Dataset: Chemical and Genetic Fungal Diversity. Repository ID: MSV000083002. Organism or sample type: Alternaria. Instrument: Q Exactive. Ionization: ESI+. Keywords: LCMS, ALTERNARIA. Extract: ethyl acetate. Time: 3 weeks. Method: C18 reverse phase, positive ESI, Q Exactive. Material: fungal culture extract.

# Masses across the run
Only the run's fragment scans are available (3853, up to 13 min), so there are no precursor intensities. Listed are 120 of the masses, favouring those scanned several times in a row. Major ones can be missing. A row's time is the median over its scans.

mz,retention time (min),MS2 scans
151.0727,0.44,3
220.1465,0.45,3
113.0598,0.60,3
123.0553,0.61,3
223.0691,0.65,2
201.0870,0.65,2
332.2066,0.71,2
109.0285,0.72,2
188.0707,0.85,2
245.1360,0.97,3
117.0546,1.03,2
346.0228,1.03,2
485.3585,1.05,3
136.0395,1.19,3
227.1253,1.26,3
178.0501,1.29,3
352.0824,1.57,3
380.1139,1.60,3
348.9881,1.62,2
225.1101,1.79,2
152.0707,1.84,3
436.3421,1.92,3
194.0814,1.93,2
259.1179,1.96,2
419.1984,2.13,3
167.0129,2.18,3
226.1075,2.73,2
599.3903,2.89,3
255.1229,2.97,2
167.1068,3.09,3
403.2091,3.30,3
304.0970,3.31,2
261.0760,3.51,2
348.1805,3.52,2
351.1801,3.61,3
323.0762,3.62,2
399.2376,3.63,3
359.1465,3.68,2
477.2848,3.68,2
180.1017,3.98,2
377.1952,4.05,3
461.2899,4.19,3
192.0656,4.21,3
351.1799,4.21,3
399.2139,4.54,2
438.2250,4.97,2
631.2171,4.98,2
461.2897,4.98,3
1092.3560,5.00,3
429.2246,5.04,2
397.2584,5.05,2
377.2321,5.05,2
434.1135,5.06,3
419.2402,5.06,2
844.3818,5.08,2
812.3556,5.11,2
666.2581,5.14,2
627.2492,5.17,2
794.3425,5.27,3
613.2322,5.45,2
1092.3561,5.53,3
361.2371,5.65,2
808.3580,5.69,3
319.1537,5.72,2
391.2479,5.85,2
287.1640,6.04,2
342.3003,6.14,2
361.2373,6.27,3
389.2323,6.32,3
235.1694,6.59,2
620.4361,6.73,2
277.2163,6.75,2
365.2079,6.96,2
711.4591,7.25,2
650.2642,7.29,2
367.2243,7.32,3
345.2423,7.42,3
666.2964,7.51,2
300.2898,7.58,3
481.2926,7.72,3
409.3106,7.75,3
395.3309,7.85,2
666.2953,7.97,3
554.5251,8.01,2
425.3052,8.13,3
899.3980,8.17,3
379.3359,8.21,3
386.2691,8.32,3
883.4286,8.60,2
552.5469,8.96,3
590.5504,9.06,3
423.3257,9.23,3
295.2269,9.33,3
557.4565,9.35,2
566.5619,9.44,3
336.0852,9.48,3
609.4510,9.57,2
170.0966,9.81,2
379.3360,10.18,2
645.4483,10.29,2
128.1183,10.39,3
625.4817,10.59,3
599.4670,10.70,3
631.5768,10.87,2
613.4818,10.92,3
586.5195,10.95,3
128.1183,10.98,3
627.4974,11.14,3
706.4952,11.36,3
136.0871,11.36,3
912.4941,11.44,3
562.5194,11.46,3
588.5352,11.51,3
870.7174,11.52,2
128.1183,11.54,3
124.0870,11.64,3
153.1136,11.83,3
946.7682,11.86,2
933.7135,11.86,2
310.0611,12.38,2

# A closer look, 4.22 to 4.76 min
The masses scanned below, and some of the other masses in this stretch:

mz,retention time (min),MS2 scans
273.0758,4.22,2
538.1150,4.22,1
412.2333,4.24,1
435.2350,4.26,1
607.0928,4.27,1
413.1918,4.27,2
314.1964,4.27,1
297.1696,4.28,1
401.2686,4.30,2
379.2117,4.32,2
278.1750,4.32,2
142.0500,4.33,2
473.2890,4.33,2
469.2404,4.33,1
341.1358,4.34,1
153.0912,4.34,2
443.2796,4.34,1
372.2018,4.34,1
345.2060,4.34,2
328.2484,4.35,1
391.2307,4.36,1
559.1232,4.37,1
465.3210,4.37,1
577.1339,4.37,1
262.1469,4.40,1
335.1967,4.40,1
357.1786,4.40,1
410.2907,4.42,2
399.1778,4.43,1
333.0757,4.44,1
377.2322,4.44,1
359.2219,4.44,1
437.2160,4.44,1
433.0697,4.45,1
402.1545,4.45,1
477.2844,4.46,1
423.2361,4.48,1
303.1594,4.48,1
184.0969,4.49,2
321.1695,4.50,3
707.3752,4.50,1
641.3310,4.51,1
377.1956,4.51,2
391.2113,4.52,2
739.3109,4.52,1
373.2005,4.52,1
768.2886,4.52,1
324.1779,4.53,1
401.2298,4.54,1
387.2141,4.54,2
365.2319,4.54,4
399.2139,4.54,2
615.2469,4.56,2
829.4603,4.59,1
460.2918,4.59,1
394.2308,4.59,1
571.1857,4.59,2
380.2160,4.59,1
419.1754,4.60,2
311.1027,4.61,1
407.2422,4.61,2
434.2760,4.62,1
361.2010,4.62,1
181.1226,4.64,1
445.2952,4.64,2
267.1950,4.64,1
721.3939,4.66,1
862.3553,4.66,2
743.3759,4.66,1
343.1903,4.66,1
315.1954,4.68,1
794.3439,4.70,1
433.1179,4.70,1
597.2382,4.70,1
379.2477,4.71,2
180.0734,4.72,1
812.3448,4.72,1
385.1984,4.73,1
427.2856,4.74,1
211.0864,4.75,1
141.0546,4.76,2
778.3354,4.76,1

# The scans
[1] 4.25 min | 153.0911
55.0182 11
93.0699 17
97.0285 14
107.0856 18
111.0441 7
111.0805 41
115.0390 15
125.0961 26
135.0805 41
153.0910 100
Composition C9H13O2+; not identified further. Estimated probability 1.00.
Peaks: 153.0910: C9H13O2+ (precursor) | 135.0805: C9H11O+ (H2O lost) | 125.0961: C8H13O+ (CO lost) | 111.0805: C7H11O+ (C2H2O lost) | 111.0441: C6H7O2+ (C3H6 lost) | 107.0856: C8H11+ (CH2O2 lost) | 97.0285: C5H5O2+ (C4H8 lost) | 93.0699: C7H9+ (C2H4O2 lost) | 55.0182: C3H3O+ (C6H10O lost)

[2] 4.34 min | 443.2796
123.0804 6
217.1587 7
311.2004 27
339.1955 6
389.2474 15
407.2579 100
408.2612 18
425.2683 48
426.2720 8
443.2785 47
Composition C27H39O5+; not identified further. Estimated probability 1.00.
Peaks: 443.2785: C27H39O5+ (precursor) | 425.2683: C27H37O4+ (H2O lost) | 407.2579: C27H35O3+ (2 H2O lost) | 389.2474: C27H33O2+ (3 H2O lost) | 339.1955: C22H27O3+ | 311.2004: C21H27O2+ | 217.1587: C15H21O+ | 123.0804: C8H11O+

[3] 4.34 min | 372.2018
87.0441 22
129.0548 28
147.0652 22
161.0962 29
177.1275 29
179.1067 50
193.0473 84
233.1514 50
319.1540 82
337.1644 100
Likely formula C18H26O7 ([M+NH4]+, ion C18H30NO7+). Estimated probability 0.98.
Peaks: 337.1644: C18H25O6+ (H2O + NH3 lost) | 319.1540: C18H23O5+ (2 H2O + NH3 lost) | 179.1067: C11H15O2+ | 177.1275: C12H17O+ | 161.0962: C11H13O+ | 147.0652: C6H11O4+ | 129.0548: C6H9O3+ | 87.0441: C4H7O2+

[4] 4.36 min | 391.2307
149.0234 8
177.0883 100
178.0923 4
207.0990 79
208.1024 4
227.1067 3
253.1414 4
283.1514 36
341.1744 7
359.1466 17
Level 2: Hexa(methoxymethyl)melamine | C15H30N6O6 | [M+H]+ | COCN(COC)c1nc(N(COC)COC)nc(N(COC)COC)n1.
Peaks: 207.0990: C8H11N6O+ | 177.0883: C7H9N6+

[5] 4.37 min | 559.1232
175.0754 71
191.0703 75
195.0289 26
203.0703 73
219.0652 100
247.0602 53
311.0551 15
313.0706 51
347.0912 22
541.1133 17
Composition C30H23O11+; not identified further. Estimated probability 0.95.
Peaks: 541.1133: C30H21O10+ (H2O lost) | 347.0912: C21H15O5+ | 313.0706: C17H13O6+ | 311.0551: C17H11O6+ | 247.0602: C13H11O5+ | 219.0652: C12H11O4+ | 203.0703: C12H11O3+ | 195.0289: C9H7O5+ | 191.0703: C11H11O3+ | 175.0754: C11H11O2+

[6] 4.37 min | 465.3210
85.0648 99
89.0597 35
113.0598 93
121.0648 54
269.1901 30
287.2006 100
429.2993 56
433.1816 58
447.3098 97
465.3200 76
Composition C27H45O6+; not identified further. Estimated probability 0.98.
Peaks: 465.3200: C27H45O6+ (precursor) | 447.3098: C27H43O5+ (H2O lost) | 429.2993: C27H41O4+ (2 H2O lost) | 287.2006: C19H27O2+ | 121.0648: C8H9O+ | 113.0598: C6H9O2+ | 85.0648: C5H9O+

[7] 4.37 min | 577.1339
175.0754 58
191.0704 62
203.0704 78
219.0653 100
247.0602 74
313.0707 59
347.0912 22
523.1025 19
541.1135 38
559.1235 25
Likely formula C30H24O12 ([M+H]+, ion C30H25O12+). Estimated probability 0.94.
Peaks: 559.1235: C30H23O11+ (H2O lost) | 541.1135: C30H21O10+ (2 H2O lost) | 523.1025: C30H19O9+ (3 H2O lost) | 347.0912: C21H15O5+ | 313.0707: C17H13O6+ | 247.0602: C13H11O5+ | 219.0653: C12H11O4+ | 203.0704: C12H11O3+ | 191.0704: C11H11O3+ | 175.0754: C11H11O2+

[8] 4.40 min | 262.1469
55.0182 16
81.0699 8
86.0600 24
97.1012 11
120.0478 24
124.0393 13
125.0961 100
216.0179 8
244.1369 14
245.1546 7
Likely formula C12H23NO3S ([M+H]+, ion C12H24NO3S+). Estimated probability 0.97. Likely class: Fatty Acyls.
Peaks: 244.1369: C12H22NO2S+ (H2O lost) | 125.0961: C8H13O+ | 124.0393: C6H6NO2+ | 120.0478: C4H10NOS+ | 97.1012: C7H13+ | 86.0600: C4H8NO+ | 81.0699: C6H9+ | 55.0182: C3H3O+

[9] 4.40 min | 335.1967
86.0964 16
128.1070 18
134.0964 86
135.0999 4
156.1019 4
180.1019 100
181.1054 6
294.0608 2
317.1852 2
Likely formula C18H26N2O4 ([M+H]+, ion C18H27N2O4+). Estimated probability 1.00.
Peaks: 180.1019: C10H14NO2+ | 156.1019: C8H14NO2+ | 134.0964: C9H12N+ | 128.1070: C7H14NO+ | 86.0964: C5H12N+
Ranked candidates for C18H26N2O4 [M+H]+: Simplicilliumtide H, CCC(C)C(NC(C)=O)C(=O)N(C)C(Cc1ccccc1)C(=O)O: 24% | CC(=O)NC(CC(C)C)C(=O)N(C)C(Cc1ccccc1)C(=O)O (in silico): 6% | none of these: 70%

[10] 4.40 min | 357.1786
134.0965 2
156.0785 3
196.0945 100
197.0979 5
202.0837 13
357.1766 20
Comes out with scan 9, and the two masses fit one molecule, C18H26N2O4, as [M+H]+ there and [M+Na]+ here. So this ion is probably C18H26N2NaO4+.
Peaks: 357.1766: C18H26N2NaO4+ (precursor) | 202.0837: C10H13NNaO2+ | 196.0945: C8H15NNaO3+
Ranked candidates for C18H26N2O4 [M+Na]+: Simplicilliumtide H, CCC(C)C(NC(C)=O)C(=O)N(C)C(Cc1ccccc1)C(=O)O: 28% | CC(=O)NC(CC(C)C)C(=O)N(C)C(Cc1ccccc1)C(=O)O (in silico): 10% | CC(NC(=O)C(C)(C)C)C(=O)N(C)C(Cc1ccccc1)C(=O)O: 6% | none of these: 56%

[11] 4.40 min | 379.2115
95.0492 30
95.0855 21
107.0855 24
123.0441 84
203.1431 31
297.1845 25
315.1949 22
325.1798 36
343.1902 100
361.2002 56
Likely formula C21H30O6 ([M+H]+, ion C21H31O6+). Estimated probability 0.95.
Peaks: 361.2002: C21H29O5+ (H2O lost) | 343.1902: C21H27O4+ (2 H2O lost) | 325.1798: C21H25O3+ (3 H2O lost) | 315.1949: C20H27O3+ (CH2O2 + H2O lost) | 297.1845: C20H25O2+ | 203.1431: C14H19O+ | 123.0441: C7H7O2+ | 107.0855: C8H11+ | 95.0855: C7H11+ | 95.0492: C6H7O+

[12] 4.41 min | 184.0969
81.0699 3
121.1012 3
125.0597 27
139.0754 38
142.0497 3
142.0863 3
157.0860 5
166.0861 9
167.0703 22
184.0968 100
Likely formula C9H13NO3 ([M+H]+, ion C9H14NO3+). Estimated probability 0.93.
Peaks: 184.0968: C9H14NO3+ (precursor) | 167.0703: C9H11O3+ (NH3 lost) | 166.0861: C9H12NO2+ (H2O lost) | 157.0860: C8H13O3+ (HCN lost) | 142.0863: C7H12NO2+ (C2H2O lost) | 142.0497: C6H8NO3+ (C3H6 lost) | 139.0754: C8H11O2+ (CH3NO lost) | 125.0597: C7H9O2+ (C2H5NO lost) | 81.0699: C6H9+
Ranked candidates for C9H13NO3 [M+H]+: 3-Aipta, CC(=O)C1=C(O)C(C(C)C)NC1=O: 15% | none of these: 85%

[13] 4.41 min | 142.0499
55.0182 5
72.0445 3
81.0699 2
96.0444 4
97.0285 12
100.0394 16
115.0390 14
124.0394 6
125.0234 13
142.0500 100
Likely formula C6H7NO3 ([M+H]+, ion C6H8NO3+). Estimated probability 0.85.
Peaks: 142.0500: C6H8NO3+ (precursor) | 125.0234: C6H5O3+ (NH3 lost) | 124.0394: C6H6NO2+ (H2O lost) | 115.0390: C5H7O3+ (HCN lost) | 100.0394: C4H6NO2+ (C2H2O lost) | 97.0285: C5H5O2+ (CH3NO lost) | 96.0444: C5H6NO+ (CH2O2 lost) | 72.0445: C3H6NO+ (C3H2O2 lost) | 55.0182: C3H3O+ (C3H5NO2 lost)
Ranked candidates for C6H7NO3 [M+H]+: azepane-2,4,5-trione, O=C1CC(=O)C(=O)CCN1: 6% | 4-acetyl-3-hydroxy-1,2-dihydropyrrol-5-one, CC(=O)C1=C(O)CNC1=O: 4% | 4-hydroxy-6-oxo-2,3-dihydro-1H-pyridine-5-carbaldehyde, O=CC1=C(O)CCNC1=O: 3% | 3-acetyl-4-hydroxy-1,2-dihydropyrrol-5-one, CC(=O)C1=C(O)C(=O)NC1: 3% | none of these: 84%

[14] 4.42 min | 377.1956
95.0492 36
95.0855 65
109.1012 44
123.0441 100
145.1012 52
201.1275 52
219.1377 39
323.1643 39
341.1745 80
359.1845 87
Composition C21H29O6+; not identified further. Estimated probability 0.99.
Peaks: 359.1845: C21H27O5+ (H2O lost) | 341.1745: C21H25O4+ (2 H2O lost) | 323.1643: C21H23O3+ (3 H2O lost) | 219.1377: C14H19O2+ | 201.1275: C14H17O+ | 145.1012: C11H13+ | 123.0441: C7H7O2+ | 109.1012: C8H13+ | 95.0855: C7H11+ | 95.0492: C6H7O+

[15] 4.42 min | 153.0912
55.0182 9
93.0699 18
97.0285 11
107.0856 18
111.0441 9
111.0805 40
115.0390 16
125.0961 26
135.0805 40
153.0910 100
Composition C9H13O2+; not identified further. Estimated probability 1.00.
Peaks: 153.0910: C9H13O2+ (precursor) | 135.0805: C9H11O+ (H2O lost) | 125.0961: C8H13O+ (CO lost) | 111.0805: C7H11O+ (C2H2O lost) | 111.0441: C6H7O2+ (C3H6 lost) | 107.0856: C8H11+ (CH2O2 lost) | 97.0285: C5H5O2+ (C4H8 lost) | 93.0699: C7H9+ (C2H4O2 lost) | 55.0182: C3H3O+ (C6H10O lost)

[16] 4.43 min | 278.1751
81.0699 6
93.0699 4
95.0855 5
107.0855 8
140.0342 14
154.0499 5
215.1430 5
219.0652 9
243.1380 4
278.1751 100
Likely formula C16H23NO3 ([M+H]+, ion C16H24NO3+). Estimated probability 0.91.
Peaks: 278.1751: C16H24NO3+ (precursor) | 243.1380: C16H19O2+ (H2O + NH3 lost) | 215.1430: C15H19O+ (CH5NO2 lost) | 154.0499: C7H8NO3+ | 140.0342: C6H6NO3+ | 107.0855: C8H11+ | 95.0855: C7H11+ | 93.0699: C7H9+ | 81.0699: C6H9+
Ranked candidates for C16H23NO3 [M+H]+: Cordypyridone B, C=CC1(C)CC(C)CC(C)C1c1c(O)ccn(O)c1=O: 17% | CC1CC(C)C2c3c(ccn(O)c3=O)OC(C)C2(C)C1: 8% | Asperpyridone A, COn1ccc2c(c1=O)C1C(C)CC(C)CC1C(C)O2: 4% | Hypocrellutin A, CC1CC(C)C2c3c(ccn(O)c3=O)OC(C)(C1)C2C: 4% | Methyl pyridoxatin, C=CC1CC(C)CC(C)C1c1c(O)ccn(OC)c1=O: 3% | none of these: 64%

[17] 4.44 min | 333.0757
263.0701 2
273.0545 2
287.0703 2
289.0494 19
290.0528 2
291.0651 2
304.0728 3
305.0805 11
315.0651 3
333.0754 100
Composition C20H13O5+; not identified further. Estimated probability 0.99.
Peaks: 333.0754: C20H13O5+ (precursor) | 315.0651: C20H11O4+ (H2O lost) | 305.0805: C19H13O4+ (CO lost) | 304.0728: C19H12O4+• | 291.0651: C18H11O4+ (C2H2O lost) | 287.0703: C19H11O3+ (CH2O2 lost) | 263.0701: C17H11O3+ (C3H2O2 lost)
Ranked candidates for C20H12O5 [M+H]+: O=C1CCC(O)=c2c1c(O)cc1c3ccc(O)c4c3-c(ccc4=O)c21: 22% | 1,4,9-trihydroxy-1,2-dihydroperylene-3,10-dione, O=c1ccc2c3c(c4ccc(O)c5c(=O)ccc2c45)C(O)CC(O)=c13: 20% | Halenaquinone, CC12CCC(=O)c3coc(c31)C(=O)c1cc3c(cc12)C(=O)C=CC3=O: 7% | none of these: 51%

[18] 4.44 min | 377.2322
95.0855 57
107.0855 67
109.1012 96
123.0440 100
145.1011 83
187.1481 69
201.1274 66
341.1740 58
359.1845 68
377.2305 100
Composition C22H33O5+; not identified further. Estimated probability 1.00.
Peaks: 377.2305: C22H33O5+ (precursor) | 201.1274: C14H17O+ | 187.1481: C14H19+ | 145.1011: C11H13+ | 123.0440: C7H7O2+ | 109.1012: C8H13+ | 107.0855: C8H11+ | 95.0855: C7H11+

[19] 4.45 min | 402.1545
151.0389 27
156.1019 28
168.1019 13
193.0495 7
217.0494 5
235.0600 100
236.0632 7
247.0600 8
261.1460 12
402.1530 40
Likely formula C21H23NO7 ([M+H]+, ion C21H24NO7+). Estimated probability 0.88.
Peaks: 402.1530: C21H24NO7+ (precursor) | 247.0600: C13H11O5+ | 235.0600: C12H11O5+ | 217.0494: C12H9O4+ | 193.0495: C10H9O4+ | 168.1019: C9H14NO2+ | 156.1019: C8H14NO2+ | 151.0389: C8H7O3+

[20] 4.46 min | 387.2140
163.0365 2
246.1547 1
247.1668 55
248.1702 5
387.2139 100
Likely formula C21H32O5 ([M+Na]+, ion C21H32NaO5+). Estimated probability 0.98.
Peaks: 387.2139: C21H32NaO5+ (precursor) | 247.1668: C14H24NaO2+ | 163.0365: C7H8NaO3+
Ranked candidates for C21H32O5 [M+Na]+: Talarolutin B, CC1CC(=O)C2=C(O1)OC1(C)CCC3C(C)(C)C(O)CC(O)C3(C)C1C2: 22% | Tricycloalternarene 6a, CC(CCC(O)C(C)(C)O)C1=CCC2(C)OC3=C(CC12)C(=O)CCC3O: 11% | Tricycloalternarene E, CC(CO)CCCC(C)C1=CCC2(C)OC3=C(CC12O)C(=O)C(O)CC3: 11% | Tricycloalternarene 6b, CC(CCC(O)C(C)(C)O)C1=CCC2(C)OC3=C(CC12)C(=O)C(O)CC3: 8% | none of these: 48%

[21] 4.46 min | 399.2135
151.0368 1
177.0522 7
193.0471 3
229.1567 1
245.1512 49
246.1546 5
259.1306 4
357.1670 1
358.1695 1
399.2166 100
Likely formula C22H32O5 ([M+Na]+, ion C22H32NaO5+). Estimated probability 0.96. Likely class: Prenol lipids.
Peaks: 399.2166: C22H32NaO5+ (precursor) | 259.1306: C14H20NaO3+ | 245.1512: C14H22NaO2+ | 193.0471: C8H10NaO4+ | 177.0522: C8H10NaO3+

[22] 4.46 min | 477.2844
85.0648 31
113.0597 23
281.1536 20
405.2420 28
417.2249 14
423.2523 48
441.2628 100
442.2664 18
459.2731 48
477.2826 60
Composition C27H41O7+; not identified further. Estimated probability 1.00.
Peaks: 477.2826: C27H41O7+ (precursor) | 459.2731: C27H39O6+ (H2O lost) | 441.2628: C27H37O5+ (2 H2O lost) | 423.2523: C27H35O4+ (3 H2O lost) | 405.2420: C27H33O3+ | 113.0597: C6H9O2+ | 85.0648: C5H9O+

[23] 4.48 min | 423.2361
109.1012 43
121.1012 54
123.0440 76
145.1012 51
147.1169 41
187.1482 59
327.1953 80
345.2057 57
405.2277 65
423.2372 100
Likely formula C23H34O7 ([M+H]+, ion C23H35O7+). Estimated probability 0.92.
Peaks: 423.2372: C23H35O7+ (precursor) | 405.2277: C23H33O6+ (H2O lost) | 345.2057: C21H29O4+ (C2H6O3 lost) | 327.1953: C21H27O3+ | 187.1482: C14H19+ | 147.1169: C11H15+ | 145.1012: C11H13+ | 123.0440: C7H7O2+ | 109.1012: C8H13+

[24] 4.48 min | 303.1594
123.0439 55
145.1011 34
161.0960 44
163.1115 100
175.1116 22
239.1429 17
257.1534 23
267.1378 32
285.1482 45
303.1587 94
Composition C18H23O4+; not identified further. Estimated probability 1.00.
Peaks: 303.1587: C18H23O4+ (precursor) | 285.1482: C18H21O3+ (H2O lost) | 267.1378: C18H19O2+ (2 H2O lost) | 257.1534: C17H21O2+ (CH2O2 lost) | 239.1429: C17H19O+ (CH2O2 + H2O lost) | 175.1116: C12H15O+ | 163.1115: C11H15O+ | 161.0960: C11H13O+ | 145.1011: C11H13+ | 123.0439: C7H7O2+

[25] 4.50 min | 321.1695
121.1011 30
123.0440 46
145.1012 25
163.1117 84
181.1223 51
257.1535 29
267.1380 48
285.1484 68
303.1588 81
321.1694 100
Composition C18H25O5+; not identified further. Estimated probability 1.00.
Peaks: 321.1694: C18H25O5+ (precursor) | 303.1588: C18H23O4+ (H2O lost) | 285.1484: C18H21O3+ (2 H2O lost) | 267.1380: C18H19O2+ (3 H2O lost) | 257.1535: C17H21O2+ (CH2O2 + H2O lost) | 181.1223: C11H17O2+ | 163.1117: C11H15O+ | 145.1012: C11H13+ | 123.0440: C7H7O2+

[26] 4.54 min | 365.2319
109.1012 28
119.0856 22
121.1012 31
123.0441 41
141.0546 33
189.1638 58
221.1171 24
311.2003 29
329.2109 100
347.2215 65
Composition C21H33O5+; not identified further. Estimated probability 1.00.
Peaks: 347.2215: C21H31O4+ (H2O lost) | 329.2109: C21H29O3+ (2 H2O lost) | 311.2003: C21H27O2+ (3 H2O lost) | 221.1171: C13H17O3+ | 189.1638: C14H21+ | 141.0546: C7H9O3+ | 123.0441: C7H7O2+ | 119.0856: C9H11+ | 109.1012: C8H13+

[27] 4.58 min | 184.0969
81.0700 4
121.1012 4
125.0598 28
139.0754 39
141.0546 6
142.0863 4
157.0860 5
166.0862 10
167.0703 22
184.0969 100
Likely formula C9H13NO3 ([M+H]+, ion C9H14NO3+). Estimated probability 0.92.
Peaks: 184.0969: C9H14NO3+ (precursor) | 167.0703: C9H11O3+ (NH3 lost) | 166.0862: C9H12NO2+ (H2O lost) | 157.0860: C8H13O3+ (HCN lost) | 142.0863: C7H12NO2+ (C2H2O lost) | 141.0546: C7H9O3+ (C2H5N lost) | 139.0754: C8H11O2+ (CH3NO lost) | 125.0598: C7H9O2+ (C2H5NO lost) | 81.0700: C6H9+
Ranked candidates for C9H13NO3 [M+H]+: 3-Aipta, CC(=O)C1=C(O)C(C(C)C)NC1=O: 15% | none of these: 85%

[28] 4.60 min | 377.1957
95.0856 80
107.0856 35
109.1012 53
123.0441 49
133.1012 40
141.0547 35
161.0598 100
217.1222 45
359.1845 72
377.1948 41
Composition C21H29O6+; not identified further. Estimated probability 1.00.
Peaks: 377.1948: C21H29O6+ (precursor) | 359.1845: C21H27O5+ (H2O lost) | 217.1222: C14H17O2+ | 161.0598: C10H9O2+ | 141.0547: C7H9O3+ | 133.1012: C10H13+ | 123.0441: C7H7O2+ | 109.1012: C8H13+ | 107.0856: C8H11+ | 95.0856: C7H11+

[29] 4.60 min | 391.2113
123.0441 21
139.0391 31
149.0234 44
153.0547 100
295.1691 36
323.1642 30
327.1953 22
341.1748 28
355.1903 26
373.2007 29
Composition C22H31O6+; not identified further. Estimated probability 1.00.
Peaks: 373.2007: C22H29O5+ (H2O lost) | 355.1903: C22H27O4+ (2 H2O lost) | 341.1748: C21H25O4+ | 327.1953: C21H27O3+ (CH2O2 + H2O lost) | 323.1642: C21H23O3+ | 295.1691: C20H23O2+ | 153.0547: C8H9O3+ | 149.0234: C8H5O3+ | 139.0391: C7H7O3+ | 123.0441: C7H7O2+

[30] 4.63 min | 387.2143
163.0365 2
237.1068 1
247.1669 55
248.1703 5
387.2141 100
Likely formula C21H32O5 ([M+Na]+, ion C21H32NaO5+). Estimated probability 0.98.
Peaks: 387.2141: C21H32NaO5+ (precursor) | 247.1669: C14H24NaO2+ | 163.0365: C7H8NaO3+
Ranked candidates for C21H32O5 [M+Na]+: Talarolutin B, CC1CC(=O)C2=C(O1)OC1(C)CCC3C(C)(C)C(O)CC(O)C3(C)C1C2: 22% | Tricycloalternarene 6a, CC(CCC(O)C(C)(C)O)C1=CCC2(C)OC3=C(CC12)C(=O)CCC3O: 11% | Tricycloalternarene E, CC(CO)CCCC(C)C1=CCC2(C)OC3=C(CC12O)C(=O)C(O)CC3: 11% | Tricycloalternarene 6b, CC(CCC(O)C(C)(C)O)C1=CCC2(C)OC3=C(CC12)C(=O)C(O)CC3: 8% | none of these: 48%

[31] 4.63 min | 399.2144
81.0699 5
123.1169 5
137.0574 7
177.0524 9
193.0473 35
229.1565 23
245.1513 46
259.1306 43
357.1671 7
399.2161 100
Likely formula C22H32O5 ([M+Na]+, ion C22H32NaO5+). Estimated probability 0.95.
Peaks: 399.2161: C22H32NaO5+ (precursor) | 357.1671: C19H26NaO5+ (C3H6 lost) | 259.1306: C14H20NaO3+ | 245.1513: C14H22NaO2+ | 229.1565: C14H22NaO+ | 193.0473: C8H10NaO4+ | 177.0524: C8H10NaO3+ | 137.0574: C6H10NaO2+ | 123.1169: C9H15+ | 81.0699: C6H9+

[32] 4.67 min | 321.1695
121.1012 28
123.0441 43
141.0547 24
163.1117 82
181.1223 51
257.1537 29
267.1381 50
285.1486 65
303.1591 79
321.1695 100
Likely formula C18H24O5 ([M+H]+, ion C18H25O5+). Estimated probability 0.97.
Peaks: 321.1695: C18H25O5+ (precursor) | 303.1591: C18H23O4+ (H2O lost) | 285.1486: C18H21O3+ (2 H2O lost) | 267.1381: C18H19O2+ (3 H2O lost) | 257.1537: C17H21O2+ (CH2O2 + H2O lost) | 181.1223: C11H17O2+ | 163.1117: C11H15O+ | 141.0547: C7H9O3+ | 123.0441: C7H7O2+
Ranked candidates for C18H24O5 [M+H]+: CC12CCC3C(CCC4(O)C(O)C(=O)C=CC34O)C1CCC2=O: 4% | Tricycloalternarene L, CC(CCC(=O)O)C1=CCC2(C)OC3=C(CC12)C(=O)CCC3O: 3% | Tricycloalternarene a, CC(CCC(=O)O)C1=CCC2(C)OC3=C(CC12)C(=O)C(O)CC3: 3% | none of these: 90%

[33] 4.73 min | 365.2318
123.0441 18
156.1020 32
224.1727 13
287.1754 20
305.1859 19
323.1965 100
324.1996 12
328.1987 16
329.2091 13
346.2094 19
Composition C21H33O5+; not identified further. A better scan would help confirm this. Some main peaks are unassigned, so the spectrum may be mixed.

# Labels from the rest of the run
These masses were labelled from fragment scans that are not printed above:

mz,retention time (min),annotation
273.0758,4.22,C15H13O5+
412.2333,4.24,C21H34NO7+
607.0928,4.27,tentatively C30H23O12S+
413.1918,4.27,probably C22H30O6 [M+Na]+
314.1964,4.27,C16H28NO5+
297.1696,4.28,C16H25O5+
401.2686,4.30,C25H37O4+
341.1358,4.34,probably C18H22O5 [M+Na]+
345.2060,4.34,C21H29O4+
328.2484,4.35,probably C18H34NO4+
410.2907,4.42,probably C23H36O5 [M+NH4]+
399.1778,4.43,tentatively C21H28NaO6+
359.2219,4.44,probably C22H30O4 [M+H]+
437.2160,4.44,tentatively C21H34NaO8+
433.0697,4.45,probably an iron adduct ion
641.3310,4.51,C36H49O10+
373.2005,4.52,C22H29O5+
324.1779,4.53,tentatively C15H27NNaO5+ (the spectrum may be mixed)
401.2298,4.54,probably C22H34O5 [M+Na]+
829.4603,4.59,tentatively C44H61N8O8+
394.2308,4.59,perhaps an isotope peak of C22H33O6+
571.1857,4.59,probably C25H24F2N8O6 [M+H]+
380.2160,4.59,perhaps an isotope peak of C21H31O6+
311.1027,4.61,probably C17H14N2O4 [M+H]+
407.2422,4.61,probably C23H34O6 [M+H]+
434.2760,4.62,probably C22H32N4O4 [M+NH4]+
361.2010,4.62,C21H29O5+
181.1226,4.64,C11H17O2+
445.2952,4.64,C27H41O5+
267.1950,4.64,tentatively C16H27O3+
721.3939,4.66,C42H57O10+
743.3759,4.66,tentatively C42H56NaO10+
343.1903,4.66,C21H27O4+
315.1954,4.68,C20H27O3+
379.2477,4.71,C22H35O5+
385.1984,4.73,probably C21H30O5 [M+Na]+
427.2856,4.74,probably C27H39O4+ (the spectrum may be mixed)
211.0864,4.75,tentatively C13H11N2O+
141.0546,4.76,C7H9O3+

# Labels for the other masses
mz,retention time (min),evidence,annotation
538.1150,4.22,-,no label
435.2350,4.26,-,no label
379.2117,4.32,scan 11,probably C21H30O6 [M+H]+
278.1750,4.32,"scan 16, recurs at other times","probably C16H23NO3 [M+H]+ (perhaps background, or a peak's tail)"
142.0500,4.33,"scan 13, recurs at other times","probably C6H7NO3 [M+H]+ (perhaps background, or a peak's tail)"
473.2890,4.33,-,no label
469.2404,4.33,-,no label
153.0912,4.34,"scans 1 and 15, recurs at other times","C9H13O2+ (perhaps background, or a peak's tail)"
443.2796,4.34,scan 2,C27H39O5+
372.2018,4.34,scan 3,probably C18H26O7 [M+NH4]+
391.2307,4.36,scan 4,"putatively Hexa(methoxymethyl)melamine, C15H30N6O6 [M+H]+, usually a lab contaminant"
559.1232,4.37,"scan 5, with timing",probably [M+H-H2O]+ of the molecule that gives 577.1339 (C30H24O12)
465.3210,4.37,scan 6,C27H45O6+
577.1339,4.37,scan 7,probably C30H24O12 [M+H]+
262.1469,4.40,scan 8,probably C12H23NO3S [M+H]+
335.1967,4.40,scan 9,probably C18H26N2O4 [M+H]+
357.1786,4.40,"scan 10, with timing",probably [M+Na]+ of the molecule that gives 335.1967 (C18H26N2O4)
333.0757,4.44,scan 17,C20H13O5+
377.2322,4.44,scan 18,C22H33O5+
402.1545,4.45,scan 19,probably C21H23NO7 [M+H]+
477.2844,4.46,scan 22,C27H41O7+
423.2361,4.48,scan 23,probably C23H34O7 [M+H]+
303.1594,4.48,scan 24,C18H23O4+
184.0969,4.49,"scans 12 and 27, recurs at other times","probably C9H13NO3 [M+H]+ (perhaps background, or a peak's tail)"
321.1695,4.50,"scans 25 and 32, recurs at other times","probably C18H24O5 [M+H]+ (perhaps background, or a peak's tail)"
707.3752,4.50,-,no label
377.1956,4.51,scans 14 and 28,C21H29O6+
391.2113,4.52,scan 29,C22H31O6+
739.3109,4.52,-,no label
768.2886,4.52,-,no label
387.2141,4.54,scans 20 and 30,probably C21H32O5 [M+Na]+
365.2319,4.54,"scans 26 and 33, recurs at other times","C21H33O5+ (perhaps background, or a peak's tail)"
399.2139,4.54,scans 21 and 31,probably C22H32O5 [M+Na]+
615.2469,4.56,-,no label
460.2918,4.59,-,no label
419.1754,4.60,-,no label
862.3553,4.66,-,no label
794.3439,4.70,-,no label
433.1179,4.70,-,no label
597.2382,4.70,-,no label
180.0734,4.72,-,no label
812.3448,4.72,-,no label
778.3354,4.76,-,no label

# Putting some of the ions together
- At 4.37 min, 2 masses probably come from one molecule, C30H24O12: 577.1339 [M+H]+ and 559.1232 [M+H-H2O]+.
- At 4.40 min, 2 masses probably come from one molecule, C18H26N2O4: 335.1967 [M+H]+ and 357.1786 [M+Na]+.